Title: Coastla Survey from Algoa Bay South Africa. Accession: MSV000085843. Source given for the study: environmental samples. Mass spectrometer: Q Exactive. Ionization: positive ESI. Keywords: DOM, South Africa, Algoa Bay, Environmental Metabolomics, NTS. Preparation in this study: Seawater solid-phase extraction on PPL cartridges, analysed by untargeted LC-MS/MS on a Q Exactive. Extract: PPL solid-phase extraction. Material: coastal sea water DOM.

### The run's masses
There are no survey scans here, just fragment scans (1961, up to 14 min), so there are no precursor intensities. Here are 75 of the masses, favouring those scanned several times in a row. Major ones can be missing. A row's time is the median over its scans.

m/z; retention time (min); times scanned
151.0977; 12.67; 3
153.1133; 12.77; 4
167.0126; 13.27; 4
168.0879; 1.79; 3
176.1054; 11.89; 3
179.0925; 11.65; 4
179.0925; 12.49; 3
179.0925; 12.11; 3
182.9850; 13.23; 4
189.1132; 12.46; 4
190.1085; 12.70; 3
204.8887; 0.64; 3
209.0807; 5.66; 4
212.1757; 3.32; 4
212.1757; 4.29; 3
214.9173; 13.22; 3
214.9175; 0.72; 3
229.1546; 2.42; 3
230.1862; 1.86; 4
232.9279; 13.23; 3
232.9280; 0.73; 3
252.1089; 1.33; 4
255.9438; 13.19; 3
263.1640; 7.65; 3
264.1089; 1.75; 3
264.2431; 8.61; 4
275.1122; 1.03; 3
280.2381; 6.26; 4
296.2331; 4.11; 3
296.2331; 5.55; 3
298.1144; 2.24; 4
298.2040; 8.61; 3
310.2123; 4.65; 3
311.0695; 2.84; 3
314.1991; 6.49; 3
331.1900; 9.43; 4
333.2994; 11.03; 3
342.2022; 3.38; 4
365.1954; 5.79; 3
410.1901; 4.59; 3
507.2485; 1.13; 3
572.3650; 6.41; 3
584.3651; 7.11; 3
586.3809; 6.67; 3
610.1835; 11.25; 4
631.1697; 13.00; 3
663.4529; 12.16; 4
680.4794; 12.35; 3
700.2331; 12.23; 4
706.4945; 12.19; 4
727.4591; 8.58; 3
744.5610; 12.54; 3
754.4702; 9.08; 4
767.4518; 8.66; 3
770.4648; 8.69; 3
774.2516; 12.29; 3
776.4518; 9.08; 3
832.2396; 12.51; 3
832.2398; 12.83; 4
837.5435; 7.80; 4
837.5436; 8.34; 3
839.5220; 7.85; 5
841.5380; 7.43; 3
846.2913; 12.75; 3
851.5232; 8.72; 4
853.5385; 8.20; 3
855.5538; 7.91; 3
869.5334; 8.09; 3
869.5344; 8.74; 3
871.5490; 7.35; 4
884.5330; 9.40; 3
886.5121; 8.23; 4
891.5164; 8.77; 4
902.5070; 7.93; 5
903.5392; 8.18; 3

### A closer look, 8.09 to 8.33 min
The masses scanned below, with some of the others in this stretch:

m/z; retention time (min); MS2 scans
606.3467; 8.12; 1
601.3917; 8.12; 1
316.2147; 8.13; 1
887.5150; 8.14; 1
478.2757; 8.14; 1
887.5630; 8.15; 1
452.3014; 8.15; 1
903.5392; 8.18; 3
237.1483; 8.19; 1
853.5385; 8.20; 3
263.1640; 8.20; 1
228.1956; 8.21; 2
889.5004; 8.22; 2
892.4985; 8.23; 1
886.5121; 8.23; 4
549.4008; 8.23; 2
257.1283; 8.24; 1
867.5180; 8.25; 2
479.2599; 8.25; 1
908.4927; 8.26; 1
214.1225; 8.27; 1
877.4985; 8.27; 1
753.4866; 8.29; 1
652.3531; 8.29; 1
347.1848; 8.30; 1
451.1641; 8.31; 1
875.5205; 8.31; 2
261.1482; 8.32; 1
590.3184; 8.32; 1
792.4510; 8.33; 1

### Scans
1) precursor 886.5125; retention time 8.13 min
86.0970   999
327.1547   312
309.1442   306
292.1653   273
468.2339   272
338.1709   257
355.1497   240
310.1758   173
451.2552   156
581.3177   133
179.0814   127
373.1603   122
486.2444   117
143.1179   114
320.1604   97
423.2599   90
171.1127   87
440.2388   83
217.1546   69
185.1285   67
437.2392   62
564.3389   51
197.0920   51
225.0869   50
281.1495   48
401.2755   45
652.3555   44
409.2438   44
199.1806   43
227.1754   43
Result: By mass alone: 143.1179 C7H15N2O+, 86.0970 C5H12N+.

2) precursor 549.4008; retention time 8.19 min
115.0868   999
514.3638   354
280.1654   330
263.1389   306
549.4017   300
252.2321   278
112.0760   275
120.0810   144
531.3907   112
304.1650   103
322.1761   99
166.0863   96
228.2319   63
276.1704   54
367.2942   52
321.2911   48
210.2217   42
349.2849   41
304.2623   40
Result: C30H53N4O5+; most likely C30H52N4O5 as [M+H]+. No structure assigned.
Annotated peaks:
m/z 549.4017 C30H53N4O5+ (precursor)
m/z 531.3907 C30H51N4O4+ (loss of H2O)
m/z 514.3638 C30H48N3O4+ (loss of H2O + NH3)
m/z 349.2849 C21H37N2O2+
m/z 322.1761 C16H24N3O4+
m/z 321.2911 C20H37N2O+
m/z 280.1654 C14H22N3O3+
m/z 276.1704 C15H22N3O2+
m/z 263.1389 C14H19N2O3+
m/z 252.2321 C16H30NO+
m/z 228.2319 C14H30NO+
m/z 210.2217 C14H28N+
m/z 166.0863 C9H12NO2+
m/z 120.0810 C8H10N+
m/z 115.0868 C5H11N2O+
m/z 112.0760 C6H10NO+

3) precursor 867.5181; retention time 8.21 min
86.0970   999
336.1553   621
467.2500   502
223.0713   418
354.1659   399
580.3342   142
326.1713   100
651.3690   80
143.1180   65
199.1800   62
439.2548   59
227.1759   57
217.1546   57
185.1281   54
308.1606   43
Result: By mass alone: 143.1180 C7H15N2O+, 86.0970 C5H12N+.

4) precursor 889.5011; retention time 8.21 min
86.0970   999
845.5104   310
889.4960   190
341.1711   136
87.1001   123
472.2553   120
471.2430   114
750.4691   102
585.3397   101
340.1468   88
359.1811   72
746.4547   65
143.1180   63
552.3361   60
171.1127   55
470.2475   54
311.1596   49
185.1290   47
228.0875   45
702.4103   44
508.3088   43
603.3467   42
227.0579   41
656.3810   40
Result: By mass alone: 143.1180 C7H15N2O+, 86.0970 C5H12N+.

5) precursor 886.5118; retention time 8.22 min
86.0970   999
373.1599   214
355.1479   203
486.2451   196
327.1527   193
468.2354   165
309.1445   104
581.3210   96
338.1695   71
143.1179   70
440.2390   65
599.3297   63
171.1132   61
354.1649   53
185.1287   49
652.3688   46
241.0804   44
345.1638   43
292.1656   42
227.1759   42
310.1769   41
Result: By mass alone: 171.1132 C8H15N2O2+, 143.1179 C7H15N2O+, 86.0970 C5H12N+.

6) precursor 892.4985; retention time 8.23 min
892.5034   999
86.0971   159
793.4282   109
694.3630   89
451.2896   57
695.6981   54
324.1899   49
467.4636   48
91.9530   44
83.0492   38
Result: By mass alone: 86.0971 C5H12N+, 83.0492 C5H7O+.

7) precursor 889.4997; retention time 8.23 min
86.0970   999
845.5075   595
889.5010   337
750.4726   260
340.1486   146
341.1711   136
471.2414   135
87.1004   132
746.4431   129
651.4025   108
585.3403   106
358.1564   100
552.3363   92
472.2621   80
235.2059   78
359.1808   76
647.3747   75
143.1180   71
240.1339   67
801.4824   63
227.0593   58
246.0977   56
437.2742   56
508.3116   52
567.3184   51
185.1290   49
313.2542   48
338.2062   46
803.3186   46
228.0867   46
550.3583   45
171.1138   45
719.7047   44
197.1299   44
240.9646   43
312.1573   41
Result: By mass alone: 143.1180 C7H15N2O+, 86.0970 C5H12N+.

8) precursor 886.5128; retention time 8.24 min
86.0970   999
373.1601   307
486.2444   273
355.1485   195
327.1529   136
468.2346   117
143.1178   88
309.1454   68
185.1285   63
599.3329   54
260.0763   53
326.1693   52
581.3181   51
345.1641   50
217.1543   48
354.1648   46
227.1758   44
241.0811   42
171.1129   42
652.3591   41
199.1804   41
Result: By mass alone: 143.1178 C7H15N2O+, 86.0970 C5H12N+.

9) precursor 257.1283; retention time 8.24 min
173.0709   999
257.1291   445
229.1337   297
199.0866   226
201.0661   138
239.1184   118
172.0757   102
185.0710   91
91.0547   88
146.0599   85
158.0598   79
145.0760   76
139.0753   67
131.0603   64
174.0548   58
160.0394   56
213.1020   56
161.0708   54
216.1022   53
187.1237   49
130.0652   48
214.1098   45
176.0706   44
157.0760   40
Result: Composition C15H17N2O2+; not identified further.
Annotated peaks:
m/z 257.1291 C15H17N2O2+ (precursor)
m/z 239.1184 C15H15N2O+ (loss of H2O)
m/z 229.1337 C14H17N2O+ (loss of CO)
m/z 216.1022 C13H14NO2+ (loss of C2H3N)
m/z 213.1020 C13H13N2O+ (loss of C2H4O)
m/z 201.0661 C11H9N2O2+ (loss of C4H8)
m/z 199.0866 C12H11N2O+ (loss of C3H6O)
m/z 187.1237 C12H15N2+ (loss of C3H2O2)
m/z 185.0710 C11H9N2O+ (loss of C4H8O)
m/z 176.0706 C10H10NO2+ (loss of C5H7N)
m/z 174.0548 C10H8NO2+ (loss of C5H9N)
m/z 173.0709 C10H9N2O+ (loss of C5H8O)
m/z 172.0757 C11H10NO+ (loss of C4H7NO)
m/z 161.0708 C9H9N2O+ (loss of C6H8O)
m/z 160.0394 C9H6NO2+ (loss of C6H11N)
m/z 158.0598 C10H8NO+ (loss of C5H9NO)
m/z 157.0760 C10H9N2+ (loss of C5H8O2)
m/z 146.0599 C9H8NO+ (loss of C6H9NO)
m/z 145.0760 C9H9N2+ (loss of C6H8O2)
m/z 139.0753 C8H11O2+ (loss of C7H6N2)
m/z 131.0603 C8H7N2+ (loss of C7H10O2)
m/z 130.0652 C9H8N+ (loss of C6H9NO2)
m/z 91.0547 C7H7+ (loss of C8H10N2O2)

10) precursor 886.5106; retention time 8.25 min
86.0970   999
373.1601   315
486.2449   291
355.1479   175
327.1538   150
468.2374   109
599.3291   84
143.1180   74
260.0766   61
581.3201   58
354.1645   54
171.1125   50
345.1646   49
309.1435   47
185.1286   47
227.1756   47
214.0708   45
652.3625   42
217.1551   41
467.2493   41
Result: By mass alone: 143.1180 C7H15N2O+, 86.0970 C5H12N+.

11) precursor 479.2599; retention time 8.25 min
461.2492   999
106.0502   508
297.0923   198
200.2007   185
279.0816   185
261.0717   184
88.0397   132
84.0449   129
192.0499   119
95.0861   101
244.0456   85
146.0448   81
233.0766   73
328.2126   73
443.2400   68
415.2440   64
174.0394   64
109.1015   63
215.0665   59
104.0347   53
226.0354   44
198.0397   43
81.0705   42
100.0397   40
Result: By mass alone: 109.1015 C8H13+, 106.0502 C3H8NO3+, 104.0347 C3H6NO3+, 95.0861 C7H11+, 88.0397 C3H6NO2+, 84.0449 C4H6NO+.

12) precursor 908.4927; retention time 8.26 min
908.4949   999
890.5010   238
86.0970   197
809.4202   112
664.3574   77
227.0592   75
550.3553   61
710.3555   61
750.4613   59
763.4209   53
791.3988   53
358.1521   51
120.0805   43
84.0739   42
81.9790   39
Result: By mass alone: 120.0805 C8H10N+, 86.0970 C5H12N+.

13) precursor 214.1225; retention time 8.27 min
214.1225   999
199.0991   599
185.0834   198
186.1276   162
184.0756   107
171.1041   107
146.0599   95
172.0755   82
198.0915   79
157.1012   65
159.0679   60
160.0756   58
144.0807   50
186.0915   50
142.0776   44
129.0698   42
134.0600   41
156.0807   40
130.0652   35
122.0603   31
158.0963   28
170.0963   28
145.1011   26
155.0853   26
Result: Composition C14H16NO+; not identified further.
Annotated peaks:
m/z 214.1225 C14H16NO+ (precursor)
m/z 199.0991 C13H13NO+•
m/z 198.0915 C13H12NO+ (loss of CH4)
m/z 186.1276 C13H16N+ (loss of CO)
m/z 186.0915 C12H12NO+ (loss of C2H4)
m/z 185.0834 C12H11NO+•
m/z 184.0756 C12H10NO+ (loss of C2H6)
m/z 172.0755 C11H10NO+ (loss of C3H6)
m/z 171.1041 C12H13N+•
m/z 170.0963 C12H12N+ (loss of C2H4O)
m/z 160.0756 C10H10NO+ (loss of C4H6)
m/z 158.0963 C11H12N+ (loss of C3H4O)
m/z 157.1012 C12H13+ (loss of C2H3NO)
m/z 156.0807 C11H10N+ (loss of C3H6O)
m/z 155.0853 C12H11+ (loss of C2H5NO)
m/z 146.0599 C9H8NO+ (loss of C5H8)
m/z 145.1011 C11H13+ (loss of C3H3NO)
m/z 144.0807 C10H10N+ (loss of C4H6O)
m/z 134.0600 C8H8NO+ (loss of C6H8)
m/z 130.0652 C9H8N+ (loss of C5H8O)
m/z 129.0698 C10H9+ (loss of C4H7NO)
m/z 122.0603 C7H8NO+ (loss of C7H8)

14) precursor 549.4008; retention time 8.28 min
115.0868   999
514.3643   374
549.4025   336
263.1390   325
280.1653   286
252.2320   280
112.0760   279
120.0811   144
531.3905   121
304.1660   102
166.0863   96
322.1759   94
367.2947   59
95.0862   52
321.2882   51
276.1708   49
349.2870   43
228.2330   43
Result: C30H53N4O5+; most likely C30H52N4O5 as [M+H]+. No structure assigned.
Annotated peaks:
m/z 549.4025 C30H53N4O5+ (precursor)
m/z 531.3905 C30H51N4O4+ (loss of H2O)
m/z 514.3643 C30H48N3O4+ (loss of H2O + NH3)
m/z 349.2870 C21H37N2O2+
m/z 322.1759 C16H24N3O4+
m/z 304.1660 C16H22N3O3+
m/z 280.1653 C14H22N3O3+
m/z 276.1708 C15H22N3O2+
m/z 263.1390 C14H19N2O3+
m/z 252.2320 C16H30NO+
m/z 228.2330 C14H30NO+
m/z 166.0863 C9H12NO2+
m/z 120.0811 C8H10N+
m/z 115.0868 C5H11N2O+
m/z 112.0760 C6H10NO+
m/z 95.0862 C7H11+

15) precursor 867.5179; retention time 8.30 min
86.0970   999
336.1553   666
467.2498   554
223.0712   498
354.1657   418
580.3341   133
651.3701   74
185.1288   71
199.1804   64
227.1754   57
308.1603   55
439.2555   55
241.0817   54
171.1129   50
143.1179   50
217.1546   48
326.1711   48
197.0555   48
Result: By mass alone: 171.1129 C8H15N2O2+, 143.1179 C7H15N2O+, 86.0970 C5H12N+.

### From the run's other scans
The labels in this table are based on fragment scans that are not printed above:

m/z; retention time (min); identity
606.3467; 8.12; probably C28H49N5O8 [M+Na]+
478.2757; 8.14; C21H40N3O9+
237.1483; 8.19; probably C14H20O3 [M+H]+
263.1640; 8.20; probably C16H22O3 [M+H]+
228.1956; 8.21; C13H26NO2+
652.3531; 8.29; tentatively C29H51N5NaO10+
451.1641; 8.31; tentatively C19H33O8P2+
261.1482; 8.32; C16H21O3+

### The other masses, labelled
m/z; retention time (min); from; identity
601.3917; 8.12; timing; probably [M+NH4]+ of the molecule that gives 606.3467 (C28H49N5O8)
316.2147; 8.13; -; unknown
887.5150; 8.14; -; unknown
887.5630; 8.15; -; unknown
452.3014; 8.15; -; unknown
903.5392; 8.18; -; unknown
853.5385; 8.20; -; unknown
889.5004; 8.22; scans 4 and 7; unknown
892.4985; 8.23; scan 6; unknown
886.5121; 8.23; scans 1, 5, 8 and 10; unknown
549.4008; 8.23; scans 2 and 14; probably C30H52N4O5 [M+H]+
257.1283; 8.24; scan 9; C15H17N2O2+
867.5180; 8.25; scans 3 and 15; unknown
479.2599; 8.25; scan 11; unknown
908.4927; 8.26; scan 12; unknown
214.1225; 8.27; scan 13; C14H16NO+
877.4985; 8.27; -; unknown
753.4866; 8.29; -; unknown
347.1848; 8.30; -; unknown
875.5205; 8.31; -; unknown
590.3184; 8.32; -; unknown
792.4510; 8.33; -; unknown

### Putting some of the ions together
- At 8.12 min, 2 masses probably come from one molecule, C28H49N5O8: 606.3467 [M+Na]+ and 601.3917 [M+NH4]+.